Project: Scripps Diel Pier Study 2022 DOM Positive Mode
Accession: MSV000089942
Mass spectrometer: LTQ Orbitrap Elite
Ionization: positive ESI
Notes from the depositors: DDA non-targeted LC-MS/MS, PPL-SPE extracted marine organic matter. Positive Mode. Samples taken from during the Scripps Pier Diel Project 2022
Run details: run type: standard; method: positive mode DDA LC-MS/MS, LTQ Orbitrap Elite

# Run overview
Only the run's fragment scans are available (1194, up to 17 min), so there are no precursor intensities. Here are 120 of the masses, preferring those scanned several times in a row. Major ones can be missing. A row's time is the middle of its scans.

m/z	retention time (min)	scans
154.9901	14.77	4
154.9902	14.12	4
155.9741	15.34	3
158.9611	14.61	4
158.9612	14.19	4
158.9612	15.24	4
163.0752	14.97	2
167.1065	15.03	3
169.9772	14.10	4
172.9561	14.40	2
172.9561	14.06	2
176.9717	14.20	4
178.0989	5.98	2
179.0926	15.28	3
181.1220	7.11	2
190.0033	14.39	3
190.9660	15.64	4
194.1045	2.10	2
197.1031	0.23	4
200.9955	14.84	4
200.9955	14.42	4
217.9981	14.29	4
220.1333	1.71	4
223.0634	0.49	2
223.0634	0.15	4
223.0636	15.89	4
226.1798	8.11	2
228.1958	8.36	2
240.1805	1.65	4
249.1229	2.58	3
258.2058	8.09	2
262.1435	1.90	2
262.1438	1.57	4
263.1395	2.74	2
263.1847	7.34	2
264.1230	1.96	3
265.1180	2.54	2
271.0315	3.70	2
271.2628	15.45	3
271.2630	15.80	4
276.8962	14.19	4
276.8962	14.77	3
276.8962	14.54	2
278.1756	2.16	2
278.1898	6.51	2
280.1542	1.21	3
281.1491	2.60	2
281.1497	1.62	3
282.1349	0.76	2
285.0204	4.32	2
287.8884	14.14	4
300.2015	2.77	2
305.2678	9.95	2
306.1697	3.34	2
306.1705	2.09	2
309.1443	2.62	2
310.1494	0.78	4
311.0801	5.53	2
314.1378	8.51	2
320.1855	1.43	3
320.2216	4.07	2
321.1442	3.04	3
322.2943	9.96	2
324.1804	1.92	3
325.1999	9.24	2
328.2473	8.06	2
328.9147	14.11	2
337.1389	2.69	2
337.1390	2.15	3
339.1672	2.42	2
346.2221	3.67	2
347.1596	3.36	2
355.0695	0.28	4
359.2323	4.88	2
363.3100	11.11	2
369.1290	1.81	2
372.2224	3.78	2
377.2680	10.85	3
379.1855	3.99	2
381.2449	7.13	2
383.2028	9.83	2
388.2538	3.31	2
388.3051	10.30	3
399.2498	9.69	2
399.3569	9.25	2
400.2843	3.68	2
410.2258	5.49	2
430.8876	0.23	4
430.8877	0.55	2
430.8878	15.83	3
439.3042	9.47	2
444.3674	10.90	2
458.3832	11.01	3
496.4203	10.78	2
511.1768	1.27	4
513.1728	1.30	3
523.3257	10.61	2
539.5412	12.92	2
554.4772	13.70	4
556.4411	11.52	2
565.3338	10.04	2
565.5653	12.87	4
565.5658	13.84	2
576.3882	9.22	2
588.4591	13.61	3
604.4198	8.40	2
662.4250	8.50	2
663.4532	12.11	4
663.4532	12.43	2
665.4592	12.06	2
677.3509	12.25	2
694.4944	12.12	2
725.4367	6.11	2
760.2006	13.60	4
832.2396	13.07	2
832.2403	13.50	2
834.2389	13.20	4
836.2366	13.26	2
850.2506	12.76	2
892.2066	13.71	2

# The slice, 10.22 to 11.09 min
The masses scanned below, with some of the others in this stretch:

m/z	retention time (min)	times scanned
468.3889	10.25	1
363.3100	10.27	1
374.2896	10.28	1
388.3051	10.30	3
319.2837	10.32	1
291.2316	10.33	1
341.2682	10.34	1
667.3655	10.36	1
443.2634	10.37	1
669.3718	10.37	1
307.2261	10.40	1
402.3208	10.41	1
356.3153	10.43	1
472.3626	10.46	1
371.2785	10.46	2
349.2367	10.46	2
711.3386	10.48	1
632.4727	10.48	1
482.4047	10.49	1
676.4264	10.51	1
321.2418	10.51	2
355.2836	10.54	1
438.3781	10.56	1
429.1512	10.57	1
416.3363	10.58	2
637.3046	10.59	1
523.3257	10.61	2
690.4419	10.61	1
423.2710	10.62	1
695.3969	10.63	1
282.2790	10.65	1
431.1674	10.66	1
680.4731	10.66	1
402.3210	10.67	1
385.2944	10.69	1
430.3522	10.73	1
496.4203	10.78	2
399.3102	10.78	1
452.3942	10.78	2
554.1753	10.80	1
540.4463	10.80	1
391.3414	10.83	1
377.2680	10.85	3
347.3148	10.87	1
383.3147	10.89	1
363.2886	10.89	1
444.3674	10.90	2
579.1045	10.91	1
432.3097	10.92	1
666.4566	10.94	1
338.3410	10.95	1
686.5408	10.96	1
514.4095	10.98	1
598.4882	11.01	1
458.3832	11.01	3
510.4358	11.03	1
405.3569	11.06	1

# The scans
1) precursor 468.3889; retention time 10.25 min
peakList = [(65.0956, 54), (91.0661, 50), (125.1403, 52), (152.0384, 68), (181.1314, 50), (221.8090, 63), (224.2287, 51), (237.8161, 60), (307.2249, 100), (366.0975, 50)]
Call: Composition C24H54NO7+; not identified further. A better scan would help confirm this.

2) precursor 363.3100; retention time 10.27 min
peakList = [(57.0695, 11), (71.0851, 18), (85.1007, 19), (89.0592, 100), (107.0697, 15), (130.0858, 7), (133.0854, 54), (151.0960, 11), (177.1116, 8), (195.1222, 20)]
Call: Formula C20H42O5, ion [M+H]+. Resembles 3,6,9,12-Tetraoxatetracosan-1-ol (CCCCCCCCCCCCOCCOCCOCCOCCO) but not peak for peak; possibly an isomer. Branching and double-bond position are not determined by this spectrum.
Peak formulas, by exact mass: 195.1222 = C8H19O5+; 151.0960 = C6H15O4+; 107.0697 = C4H11O3+; 85.1007 = C6H13+; 71.0851 = C5H11+; 57.0695 = C4H9+

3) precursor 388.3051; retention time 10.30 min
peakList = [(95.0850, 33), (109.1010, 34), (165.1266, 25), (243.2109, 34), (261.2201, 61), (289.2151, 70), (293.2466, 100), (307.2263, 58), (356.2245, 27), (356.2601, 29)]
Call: Tentative composition C21H42NO5+. Estimated probability 0.82.
Peak formulas, by exact mass: 307.2263 = C19H31O3+; 293.2466 = C19H33O2+; 289.2151 = C19H29O2+; 261.2201 = C18H29O+; 165.1266 = C11H17O+; 109.1010 = C8H13+; 95.0850 = C7H11+

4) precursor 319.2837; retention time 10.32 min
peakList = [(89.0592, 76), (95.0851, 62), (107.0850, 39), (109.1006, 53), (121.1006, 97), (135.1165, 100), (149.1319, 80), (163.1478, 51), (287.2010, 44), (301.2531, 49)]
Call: Tentative composition C18H39O4+. Estimated probability 0.58.
Peak formulas, by exact mass: 163.1478 = C12H19+; 149.1319 = C11H17+; 135.1165 = C10H15+; 121.1006 = C9H13+; 109.1006 = C8H13+; 107.0850 = C8H11+; 95.0851 = C7H11+

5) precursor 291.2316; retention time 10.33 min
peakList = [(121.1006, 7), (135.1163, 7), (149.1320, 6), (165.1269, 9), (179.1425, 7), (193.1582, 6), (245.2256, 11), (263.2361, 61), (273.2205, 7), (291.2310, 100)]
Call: Composition C19H31O2+; not identified further. Estimated probability 1.00.
Peak formulas, by exact mass: 291.2310 = precursor; 273.2205 = C19H29O+ (H2O lost); 263.2361 = C18H31O+ (CO lost); 245.2256 = C18H29+ (CH2O2 lost); 193.1582 = C13H21O+ (C6H10O lost); 179.1425 = C12H19O+; 165.1269 = C11H17O+; 149.1320 = C11H17+; 135.1163 = C10H15+; 121.1006 = C9H13+

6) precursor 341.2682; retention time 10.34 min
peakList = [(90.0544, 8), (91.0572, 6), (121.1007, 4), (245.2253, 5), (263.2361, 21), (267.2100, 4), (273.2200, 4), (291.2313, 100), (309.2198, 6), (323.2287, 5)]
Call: Ion C20H37O4+, likely [M+H]+ of C20H36O4; structure open. Estimated probability 0.92.
Peak formulas, by exact mass: 291.2313 = C19H31O2+; 273.2200 = C19H29O+; 263.2361 = C18H31O+ (C2H6O3 lost); 245.2253 = C18H29+

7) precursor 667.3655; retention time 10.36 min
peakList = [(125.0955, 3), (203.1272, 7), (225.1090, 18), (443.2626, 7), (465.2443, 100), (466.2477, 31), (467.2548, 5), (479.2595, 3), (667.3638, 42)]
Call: Ion C33H56NaO12+, likely [M+Na]+ of C33H56O12; structure open. Estimated probability 0.99. Class: Glycerolipids.
Ranked candidates for C33H56O12 [M+Na]+: COC(=O)CCCCCCCC(=O)OCC(COC(=O)CCCCCCCC(=O)OC)OC(=O)CCCCCCCC(=O)OC (in silico), p=20%; not listed, p=80%
Peak formulas, by exact mass: 667.3638 = precursor; 465.2443 = C23H38NaO8+; 443.2626 = C23H39O8+; 225.1090 = C10H18NaO4+; 203.1272 = C10H19O4+

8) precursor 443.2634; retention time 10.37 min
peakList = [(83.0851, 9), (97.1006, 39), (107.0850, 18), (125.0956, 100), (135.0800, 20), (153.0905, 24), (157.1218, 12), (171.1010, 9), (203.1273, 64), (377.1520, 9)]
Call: Ion C23H39O8+, likely [M+H]+ of C23H38O8; structure open. Estimated probability 0.73.
Peak formulas, by exact mass: 203.1273 = C10H19O4+; 171.1010 = C9H15O3+; 157.1218 = C9H17O2+; 153.0905 = C9H13O2+; 135.0800 = C9H11O+; 125.0956 = C8H13O+; 107.0850 = C8H11+; 97.1006 = C7H13+; 83.0851 = C6H11+

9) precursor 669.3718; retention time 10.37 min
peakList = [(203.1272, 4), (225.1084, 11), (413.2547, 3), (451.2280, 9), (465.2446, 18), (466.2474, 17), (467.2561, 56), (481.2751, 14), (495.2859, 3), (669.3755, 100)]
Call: Tentative composition C33H56NaO12+. The selected precursor is its M+2 isotope peak.

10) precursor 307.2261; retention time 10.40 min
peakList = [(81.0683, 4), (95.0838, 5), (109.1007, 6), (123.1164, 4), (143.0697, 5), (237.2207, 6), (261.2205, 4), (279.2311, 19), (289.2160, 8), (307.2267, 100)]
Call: Composition C19H31O3+; not identified further. Estimated probability 0.99.
Peak formulas, by exact mass: 307.2267 = precursor; 289.2160 = C19H29O2+ (H2O lost); 279.2311 = C18H31O2+ (CO lost); 261.2205 = C18H29O+ (CH2O2 lost); 237.2207 = C16H29O+ (C3H2O2 lost); 143.0697 = C7H11O3+; 123.1164 = C9H15+; 109.1007 = C8H13+

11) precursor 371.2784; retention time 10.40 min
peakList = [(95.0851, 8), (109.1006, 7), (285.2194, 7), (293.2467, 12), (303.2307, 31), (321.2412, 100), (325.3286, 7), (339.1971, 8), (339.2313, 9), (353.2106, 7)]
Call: Ion C21H39O5+, likely [M+H]+ of C21H38O5; structure open. Estimated probability 0.84.
Peak formulas, by exact mass: 321.2412 = C20H33O3+; 303.2307 = C20H31O2+; 293.2467 = C19H33O2+ (C2H6O3 lost); 285.2194 = C20H29O+; 109.1006 = C8H13+; 95.0851 = C7H11+

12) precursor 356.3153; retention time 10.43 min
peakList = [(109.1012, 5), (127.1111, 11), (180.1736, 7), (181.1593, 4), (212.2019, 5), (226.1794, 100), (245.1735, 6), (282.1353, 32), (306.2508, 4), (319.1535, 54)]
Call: Composition C21H42NO3+; not identified further. Estimated probability 0.92.
Ranked candidates for C21H41NO3 [M+H]+: 13-(octanoylamino)tridecanoic acid, CCCCCCCC(=O)NCCCCCCCCCCCCC(=O)O, p=18%; not listed, p=82%
Peak formulas, by exact mass: 226.1794 = C13H24NO2+; 180.1736 = C12H22N+; 127.1111 = C8H15O+; 109.1012 = C8H13+

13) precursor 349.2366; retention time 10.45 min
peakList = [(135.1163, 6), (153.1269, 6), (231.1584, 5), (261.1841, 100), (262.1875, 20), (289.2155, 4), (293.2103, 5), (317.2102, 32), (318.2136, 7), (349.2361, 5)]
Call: Ion C21H33O4+, likely [M+H]+ of C21H32O4; structure open. Estimated probability 0.85.
Peak formulas, by exact mass: 349.2361 = precursor; 317.2102 = C20H29O3+ (CH4O lost); 293.2103 = C18H29O3+ (C3H4O lost); 289.2155 = C19H29O2+ (C2H4O2 lost); 261.1841 = C17H25O2+ (C4H8O2 lost); 231.1584 = C12H23O4+; 153.1269 = C10H17O+; 135.1163 = C10H15+

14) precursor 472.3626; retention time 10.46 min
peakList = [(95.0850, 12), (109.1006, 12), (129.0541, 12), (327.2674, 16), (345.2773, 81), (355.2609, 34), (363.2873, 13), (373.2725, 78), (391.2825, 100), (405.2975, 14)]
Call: Ion C26H50NO6+, likely [M+NH4]+ of C26H46O6; structure open. Estimated probability 0.92.
Peak formulas, by exact mass: 405.2975 = C25H41O4+; 391.2825 = C24H39O4+; 373.2725 = C24H37O3+; 363.2873 = C23H39O3+; 355.2609 = C24H35O2+; 345.2773 = C23H37O2+; 327.2674 = C23H35O+; 129.0541 = C6H9O3+; 109.1006 = C8H13+; 95.0850 = C7H11+

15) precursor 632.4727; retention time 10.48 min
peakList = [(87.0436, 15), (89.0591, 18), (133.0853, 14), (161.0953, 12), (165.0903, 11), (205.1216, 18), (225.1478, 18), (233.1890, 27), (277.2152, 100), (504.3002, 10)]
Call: Ion C34H66NO9+, likely [M+NH4]+ of C34H62O9; structure open. Estimated probability 0.97.
Peak formulas, by exact mass: 277.2152 = C18H29O2+; 233.1890 = C16H25O+; 225.1478 = C13H21O3+; 205.1216 = C13H17O2+; 165.0903 = C10H13O2+; 161.0953 = C11H13O+; 87.0436 = C4H7O2+

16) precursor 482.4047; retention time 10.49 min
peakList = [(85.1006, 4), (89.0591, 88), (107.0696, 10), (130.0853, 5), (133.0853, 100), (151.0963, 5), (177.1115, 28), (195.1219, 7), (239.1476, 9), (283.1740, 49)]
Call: Ion C25H56NO7+, likely [M+NH4]+ of C25H52O7; structure open. Estimated probability 0.89.
Ranked candidates for C25H52O7 [M+NH4]+: CCCCCCCCCCCCCOCCOCCOCCOCCOCCOCCO, p=19%; CCCCCCCCCCCC(C)OCCOCCOCCOCCOCCOCCO (in silico), p=8%; not listed, p=73%
Peak formulas, by exact mass: 283.1740 = C12H27O7+; 239.1476 = C10H23O6+; 195.1219 = C8H19O5+; 151.0963 = C6H15O4+; 107.0696 = C4H11O3+

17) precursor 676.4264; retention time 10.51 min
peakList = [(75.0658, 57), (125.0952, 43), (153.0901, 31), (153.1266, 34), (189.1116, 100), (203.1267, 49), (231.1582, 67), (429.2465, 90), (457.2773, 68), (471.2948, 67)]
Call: Small ions: 153.1266 C10H17O+, 125.0952 C8H13O+.

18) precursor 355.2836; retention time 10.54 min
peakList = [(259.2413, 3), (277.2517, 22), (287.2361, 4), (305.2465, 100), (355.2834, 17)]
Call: Ion C21H39O4+, likely [M+H]+ of C21H38O4; structure open. Estimated probability 0.88.
Peak formulas, by exact mass: 355.2834 = precursor; 305.2465 = C20H33O2+; 277.2517 = C19H33O+ (C2H6O3 lost)

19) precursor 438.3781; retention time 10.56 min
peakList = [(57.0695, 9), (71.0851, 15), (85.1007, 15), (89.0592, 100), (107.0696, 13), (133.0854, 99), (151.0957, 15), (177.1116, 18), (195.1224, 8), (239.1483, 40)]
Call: Ion C23H52NO6+, likely [M+NH4]+ of C23H48O6; structure open. Estimated probability 0.93.
Ranked candidates for C23H48O6 [M+NH4]+: 2-[2-[2-[2-(2-tridecoxyethoxy)ethoxy]ethoxy]ethoxy]ethanol, CCCCCCCCCCCCCOCCOCCOCCOCCOCCO, p=22%; CCCCCCCCCCCC(C)OCCOCCOCCOCCOCCO (in silico), p=5%; not listed, p=73%
Peak formulas, by exact mass: 239.1483 = C10H23O6+; 195.1224 = C8H19O5+; 151.0957 = C6H15O4+; 107.0696 = C4H11O3+; 85.1007 = C6H13+; 71.0851 = C5H11+; 57.0695 = C4H9+

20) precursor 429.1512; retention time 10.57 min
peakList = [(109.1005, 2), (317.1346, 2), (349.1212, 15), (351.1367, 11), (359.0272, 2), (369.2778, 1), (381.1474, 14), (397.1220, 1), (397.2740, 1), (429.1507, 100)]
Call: Tentative composition C21H26NaO8+. The call may need more than this one scan.

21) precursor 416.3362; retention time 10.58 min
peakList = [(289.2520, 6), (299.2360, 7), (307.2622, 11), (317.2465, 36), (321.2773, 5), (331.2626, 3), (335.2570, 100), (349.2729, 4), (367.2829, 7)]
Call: Ion C23H46NO5+, likely [M+NH4]+ of C23H42O5; structure open. Estimated probability 0.97.
Peak formulas, by exact mass: 367.2829 = C22H39O4+; 349.2729 = C22H37O3+; 335.2570 = C21H35O3+; 321.2773 = C21H37O2+; 317.2465 = C21H33O2+; 307.2622 = C20H35O2+; 299.2360 = C21H31O+; 289.2520 = C20H33O+

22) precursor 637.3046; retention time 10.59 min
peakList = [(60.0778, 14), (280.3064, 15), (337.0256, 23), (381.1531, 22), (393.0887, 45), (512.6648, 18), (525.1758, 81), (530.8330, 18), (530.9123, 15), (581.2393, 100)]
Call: Tentative composition C33H51O8P2+. A better scan would help confirm this.

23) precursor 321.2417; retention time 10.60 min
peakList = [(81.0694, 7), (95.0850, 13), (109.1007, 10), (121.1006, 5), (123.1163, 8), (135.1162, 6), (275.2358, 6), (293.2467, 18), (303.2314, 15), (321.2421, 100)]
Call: Composition C20H33O3+; not identified further. Estimated probability 0.99.
Peak formulas, by exact mass: 321.2421 = precursor; 303.2314 = C20H31O2+ (H2O lost); 293.2467 = C19H33O2+ (CO lost); 275.2358 = C19H31O+ (CH2O2 lost); 135.1162 = C10H15+; 123.1163 = C9H15+; 121.1006 = C9H13+; 109.1007 = C8H13+; 95.0850 = C7H11+; 81.0694 = C6H9+

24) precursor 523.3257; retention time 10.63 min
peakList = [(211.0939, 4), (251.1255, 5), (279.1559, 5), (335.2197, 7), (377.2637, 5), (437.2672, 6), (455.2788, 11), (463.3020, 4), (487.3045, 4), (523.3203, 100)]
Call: Losses from the precursor: 2 H2O to 487.3045.

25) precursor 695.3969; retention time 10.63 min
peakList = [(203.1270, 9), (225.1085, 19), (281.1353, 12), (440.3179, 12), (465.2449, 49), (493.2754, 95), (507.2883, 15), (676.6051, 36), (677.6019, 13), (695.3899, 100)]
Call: No confident match or formula.

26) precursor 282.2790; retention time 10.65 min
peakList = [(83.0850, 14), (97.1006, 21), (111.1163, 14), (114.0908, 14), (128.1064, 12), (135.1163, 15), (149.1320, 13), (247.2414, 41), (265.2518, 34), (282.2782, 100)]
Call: Tentatively the lipid FA 18:1 amide (C18H35NO, [M+H]+). Estimated probability 0.52.
Peak formulas, by exact mass: 282.2782 = precursor; 265.2518 = C18H33O+ (NH3 lost); 247.2414 = C18H31+ (H2O + NH3 lost); 149.1320 = C11H17+; 135.1163 = C10H15+; 128.1064 = C7H14NO+; 114.0908 = C6H12NO+; 111.1163 = C8H15+; 97.1006 = C7H13+; 83.0850 = C6H11+

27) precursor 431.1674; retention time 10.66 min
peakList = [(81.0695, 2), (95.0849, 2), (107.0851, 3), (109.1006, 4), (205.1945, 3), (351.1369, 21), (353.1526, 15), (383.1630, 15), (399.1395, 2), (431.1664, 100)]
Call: Losses from the precursor: CH4O to 399.1395, CH4S to 383.1630. Small ions: 109.1006 C8H13+, 107.0851 C8H11+, 95.0849 C7H11+, 81.0695 C6H9+.

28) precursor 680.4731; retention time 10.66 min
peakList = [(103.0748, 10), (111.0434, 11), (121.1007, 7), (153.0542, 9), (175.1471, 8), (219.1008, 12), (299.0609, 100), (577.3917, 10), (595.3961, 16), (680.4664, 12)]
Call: Ion C38H66NO9+, likely [M+NH4]+ of C38H62O9; structure open.

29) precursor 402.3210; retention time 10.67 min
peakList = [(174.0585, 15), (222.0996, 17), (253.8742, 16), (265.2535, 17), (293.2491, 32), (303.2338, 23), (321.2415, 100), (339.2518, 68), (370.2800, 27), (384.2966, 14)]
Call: Tentative composition C22H44NO5+.

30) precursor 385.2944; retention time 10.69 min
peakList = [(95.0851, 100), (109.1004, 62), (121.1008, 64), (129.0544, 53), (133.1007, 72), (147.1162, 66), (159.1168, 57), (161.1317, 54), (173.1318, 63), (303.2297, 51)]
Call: Tentative composition C22H41O5+. This ion alone may not settle the call. Estimated probability 0.79.
Peak formulas, by exact mass: 303.2297 = C20H31O2+; 173.1318 = C13H17+; 161.1317 = C12H17+; 159.1168 = C12H15+; 147.1162 = C11H15+; 133.1007 = C10H13+; 129.0544 = C6H9O3+; 121.1008 = C9H13+; 109.1004 = C8H13+; 95.0851 = C7H11+

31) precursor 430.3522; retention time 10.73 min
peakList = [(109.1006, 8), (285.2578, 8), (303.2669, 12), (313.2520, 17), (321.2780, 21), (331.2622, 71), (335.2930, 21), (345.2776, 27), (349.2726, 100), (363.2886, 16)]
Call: Composition C24H48NO5+; not identified further. Estimated probability 1.00.
Peak formulas, by exact mass: 363.2886 = C23H39O3+; 349.2726 = C22H37O3+; 345.2776 = C23H37O2+; 335.2930 = C22H39O2+; 331.2622 = C22H35O2+; 321.2780 = C21H37O2+; 313.2520 = C22H33O+; 303.2669 = C21H35O+; 109.1006 = C8H13+

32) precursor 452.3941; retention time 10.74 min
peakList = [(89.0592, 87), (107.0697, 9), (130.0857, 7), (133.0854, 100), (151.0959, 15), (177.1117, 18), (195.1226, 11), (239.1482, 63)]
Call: [M+NH4]+ of C24H50O6; a weak lead is CCCCCCCCCCCCCCOCCOCCOCCOCCOCCO or something close to it. Estimated probability 0.65.
Peak formulas, by exact mass: 239.1482 = C10H23O6+; 195.1226 = C8H19O5+; 151.0959 = C6H15O4+; 107.0697 = C4H11O3+

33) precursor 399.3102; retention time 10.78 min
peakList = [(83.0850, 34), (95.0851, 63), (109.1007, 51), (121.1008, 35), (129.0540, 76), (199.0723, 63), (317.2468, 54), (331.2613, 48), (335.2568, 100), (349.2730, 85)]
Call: Tentative composition C23H43O5+. Estimated probability 0.65.
Ranked candidates for C23H42O5 [M+H]+: CCCCCCCCCCCCCCCC1(OC)C=CC(CC(=O)OC)OO1, p=29%; not listed, p=71%
Peak formulas, by exact mass: 349.2730 = C22H37O3+; 335.2568 = C21H35O3+; 331.2613 = C22H35O2+; 317.2468 = C21H33O2+; 129.0540 = C6H9O3+; 121.1008 = C9H13+; 109.1007 = C8H13+; 95.0851 = C7H11+; 83.0850 = C6H11+

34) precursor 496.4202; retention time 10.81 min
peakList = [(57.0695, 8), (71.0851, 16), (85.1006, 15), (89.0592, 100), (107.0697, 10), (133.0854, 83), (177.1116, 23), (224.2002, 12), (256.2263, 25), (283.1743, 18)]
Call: Composition C26H58NO7+; not identified further. Estimated probability 0.99. Class: Organooxygen compounds.
Peak formulas, by exact mass: 283.1743 = C12H27O7+; 256.2263 = C15H30NO2+; 224.2002 = C14H26NO+; 107.0697 = C4H11O3+; 85.1006 = C6H13+; 71.0851 = C5H11+; 57.0695 = C4H9+

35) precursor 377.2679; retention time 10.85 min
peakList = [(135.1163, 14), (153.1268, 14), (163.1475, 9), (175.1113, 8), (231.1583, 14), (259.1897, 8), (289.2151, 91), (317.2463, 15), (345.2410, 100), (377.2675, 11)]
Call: Composition C23H37O4+; not identified further. Estimated probability 0.99.
Peak formulas, by exact mass: 377.2675 = precursor; 345.2410 = C22H33O3+ (CH4O lost); 317.2463 = C21H33O2+ (C2H4O2 lost); 289.2151 = C19H29O2+ (C4H8O2 lost); 259.1897 = C14H27O4+; 231.1583 = C12H23O4+; 175.1113 = C12H15O+; 163.1475 = C12H19+; 153.1268 = C10H17O+; 135.1163 = C10H15+

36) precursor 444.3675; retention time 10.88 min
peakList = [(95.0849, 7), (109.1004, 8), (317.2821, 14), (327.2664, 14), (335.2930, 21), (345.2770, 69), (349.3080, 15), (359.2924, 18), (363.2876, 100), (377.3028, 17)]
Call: Composition C25H50NO5+; not identified further. Estimated probability 1.00. Class: Fatty Acyls.
Peak formulas, by exact mass: 377.3028 = C24H41O3+; 363.2876 = C23H39O3+; 359.2924 = C24H39O2+; 349.3080 = C23H41O2+; 345.2770 = C23H37O2+; 335.2930 = C22H39O2+; 327.2664 = C23H35O+; 317.2821 = C22H37O+; 109.1004 = C8H13+; 95.0849 = C7H11+

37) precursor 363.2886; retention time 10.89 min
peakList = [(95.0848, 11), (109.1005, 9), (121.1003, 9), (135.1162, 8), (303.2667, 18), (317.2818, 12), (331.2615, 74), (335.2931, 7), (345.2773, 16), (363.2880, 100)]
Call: Composition C23H39O3+; not identified further. Estimated probability 1.00.
Peak formulas, by exact mass: 363.2880 = precursor; 345.2773 = C23H37O2+ (H2O lost); 335.2931 = C22H39O2+ (CO lost); 331.2615 = C22H35O2+ (CH4O lost); 317.2818 = C22H37O+ (CH2O2 lost); 303.2667 = C21H35O+ (C2H4O2 lost); 135.1162 = C10H15+; 121.1003 = C9H13+; 109.1005 = C8H13+; 95.0848 = C7H11+

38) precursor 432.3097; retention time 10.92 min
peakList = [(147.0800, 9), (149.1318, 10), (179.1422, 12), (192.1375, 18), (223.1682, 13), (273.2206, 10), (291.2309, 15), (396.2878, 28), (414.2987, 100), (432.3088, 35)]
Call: Composition C26H42NO4+; not identified further. Estimated probability 0.99.
Peak formulas, by exact mass: 432.3088 = precursor; 414.2987 = C26H40NO3+ (H2O lost); 396.2878 = C26H38NO2+ (2 H2O lost); 291.2309 = C19H31O2+; 273.2206 = C19H29O+; 223.1682 = C14H23O2+; 192.1375 = C12H18NO+; 179.1422 = C12H19O+; 149.1318 = C11H17+; 147.0800 = C10H11O+

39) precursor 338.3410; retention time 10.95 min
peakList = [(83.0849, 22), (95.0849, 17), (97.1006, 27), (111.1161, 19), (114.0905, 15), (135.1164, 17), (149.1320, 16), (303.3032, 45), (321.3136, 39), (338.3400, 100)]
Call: Ion C22H44NO+, likely [M+H]+ of C22H43NO; structure open. Estimated probability 0.99.
Peak formulas, by exact mass: 338.3400 = precursor; 321.3136 = C22H41O+ (NH3 lost); 303.3032 = C22H39+ (H2O + NH3 lost); 149.1320 = C11H17+; 135.1164 = C10H15+; 114.0905 = C6H12NO+; 111.1161 = C8H15+; 97.1006 = C7H13+; 95.0849 = C7H11+; 83.0849 = C6H11+

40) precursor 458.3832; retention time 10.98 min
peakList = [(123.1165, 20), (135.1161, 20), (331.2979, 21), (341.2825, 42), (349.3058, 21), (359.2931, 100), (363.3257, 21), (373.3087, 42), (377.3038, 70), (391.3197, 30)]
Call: Ion C26H52NO5+, likely [M+NH4]+ of C26H48O5; structure open. Estimated probability 0.99.
Peak formulas, by exact mass: 391.3197 = C25H43O3+; 377.3038 = C24H41O3+; 373.3087 = C25H41O2+; 359.2931 = C24H39O2+; 341.2825 = C24H37O+; 331.2979 = C23H39O+; 135.1161 = C10H15+; 123.1165 = C9H15+

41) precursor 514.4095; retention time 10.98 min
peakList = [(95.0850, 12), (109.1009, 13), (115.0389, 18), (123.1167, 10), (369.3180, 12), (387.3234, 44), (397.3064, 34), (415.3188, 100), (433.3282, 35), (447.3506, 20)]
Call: Tentative composition C29H56NO6+. Estimated probability 0.62.
Peak formulas, by exact mass: 433.3282 = C27H45O4+; 415.3188 = C27H43O3+; 387.3234 = C26H43O2+; 123.1167 = C9H15+; 115.0389 = C5H7O3+; 109.1009 = C8H13+; 95.0850 = C7H11+

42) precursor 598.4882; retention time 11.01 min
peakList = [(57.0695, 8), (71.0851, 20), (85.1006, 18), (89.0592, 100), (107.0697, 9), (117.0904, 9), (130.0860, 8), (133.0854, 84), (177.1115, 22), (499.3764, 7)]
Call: Composition C31H68NO9+; not identified further. Estimated probability 1.00. Class: Organooxygen compounds.
Peak formulas, by exact mass: 117.0904 = C6H13O2+; 107.0697 = C4H11O3+; 85.1006 = C6H13+; 71.0851 = C5H11+; 57.0695 = C4H9+

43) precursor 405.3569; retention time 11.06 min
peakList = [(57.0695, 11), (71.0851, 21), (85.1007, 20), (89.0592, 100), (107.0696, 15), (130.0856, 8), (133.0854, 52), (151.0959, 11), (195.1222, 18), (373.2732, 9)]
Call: Ion C23H49O5+, likely [M+H]+ of C23H48O5; structure open. Estimated probability 0.96.
Peak formulas, by exact mass: 195.1222 = C8H19O5+; 151.0959 = C6H15O4+; 107.0696 = C4H11O3+; 85.1007 = C6H13+; 71.0851 = C5H11+; 57.0695 = C4H9+

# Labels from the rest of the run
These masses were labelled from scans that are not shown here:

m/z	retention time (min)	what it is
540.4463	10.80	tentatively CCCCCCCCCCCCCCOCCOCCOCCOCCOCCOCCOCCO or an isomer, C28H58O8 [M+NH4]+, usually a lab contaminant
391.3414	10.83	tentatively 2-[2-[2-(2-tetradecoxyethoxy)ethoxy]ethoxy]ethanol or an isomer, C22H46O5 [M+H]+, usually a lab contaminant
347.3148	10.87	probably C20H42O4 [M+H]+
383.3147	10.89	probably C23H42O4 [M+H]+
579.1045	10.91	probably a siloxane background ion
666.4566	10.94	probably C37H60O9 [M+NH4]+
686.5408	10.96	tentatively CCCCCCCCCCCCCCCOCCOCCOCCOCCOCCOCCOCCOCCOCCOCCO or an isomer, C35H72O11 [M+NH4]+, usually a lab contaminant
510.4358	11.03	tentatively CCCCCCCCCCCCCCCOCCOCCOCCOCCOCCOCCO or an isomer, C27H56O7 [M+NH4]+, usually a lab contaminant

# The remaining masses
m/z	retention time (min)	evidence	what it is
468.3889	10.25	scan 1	probably C24H54NO7+
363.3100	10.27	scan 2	tentatively 3,6,9,12-Tetraoxatetracosan-1-ol or an isomer, C20H42O5 [M+H]+, usually a lab contaminant
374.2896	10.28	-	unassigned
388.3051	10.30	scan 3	tentatively C21H42NO5+
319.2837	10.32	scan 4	tentatively C18H39O4+
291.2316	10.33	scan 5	C19H31O2+
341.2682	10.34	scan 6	probably C20H36O4 [M+H]+
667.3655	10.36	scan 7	probably C33H56O12 [M+Na]+
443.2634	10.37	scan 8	probably C23H38O8 [M+H]+
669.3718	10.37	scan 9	perhaps an isotope peak of C33H56NaO12+
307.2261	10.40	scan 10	C19H31O3+
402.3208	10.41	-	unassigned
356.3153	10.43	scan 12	C21H42NO3+
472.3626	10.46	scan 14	probably C26H46O6 [M+NH4]+
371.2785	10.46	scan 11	probably C21H38O5 [M+H]+
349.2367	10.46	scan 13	probably C21H32O4 [M+H]+
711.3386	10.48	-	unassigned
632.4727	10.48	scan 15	probably C34H62O9 [M+NH4]+
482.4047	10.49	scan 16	probably C25H52O7 [M+NH4]+
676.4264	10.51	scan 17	unassigned
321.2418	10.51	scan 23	C20H33O3+
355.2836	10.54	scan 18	probably C21H38O4 [M+H]+
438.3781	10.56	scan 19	probably C23H48O6 [M+NH4]+
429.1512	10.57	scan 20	tentatively C21H26NaO8+
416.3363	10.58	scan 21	probably C23H42O5 [M+NH4]+
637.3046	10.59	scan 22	tentatively C33H51O8P2+
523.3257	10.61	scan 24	unassigned
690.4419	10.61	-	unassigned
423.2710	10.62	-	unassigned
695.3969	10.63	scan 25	unassigned
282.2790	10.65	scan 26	tentatively FA 18:1 amide, C18H35NO [M+H]+, usually a lab contaminant
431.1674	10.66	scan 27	unassigned
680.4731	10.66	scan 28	probably C38H62O9 [M+NH4]+
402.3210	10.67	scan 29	tentatively C22H44NO5+
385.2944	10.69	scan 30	tentatively C22H41O5+
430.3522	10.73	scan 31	C24H48NO5+
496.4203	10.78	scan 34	C26H58NO7+
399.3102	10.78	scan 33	tentatively C23H43O5+
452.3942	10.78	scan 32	tentatively CCCCCCCCCCCCCCOCCOCCOCCOCCOCCO or an isomer, C24H50O6 [M+NH4]+, usually a lab contaminant
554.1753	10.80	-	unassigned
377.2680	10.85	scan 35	C23H37O4+
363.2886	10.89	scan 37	C23H39O3+
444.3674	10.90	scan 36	C25H50NO5+
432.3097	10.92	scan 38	C26H42NO4+
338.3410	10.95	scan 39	probably C22H43NO [M+H]+
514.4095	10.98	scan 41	tentatively C29H56NO6+
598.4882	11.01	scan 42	C31H68NO9+
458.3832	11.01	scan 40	probably C26H48O5 [M+NH4]+
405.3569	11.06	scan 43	probably C23H48O5 [M+H]+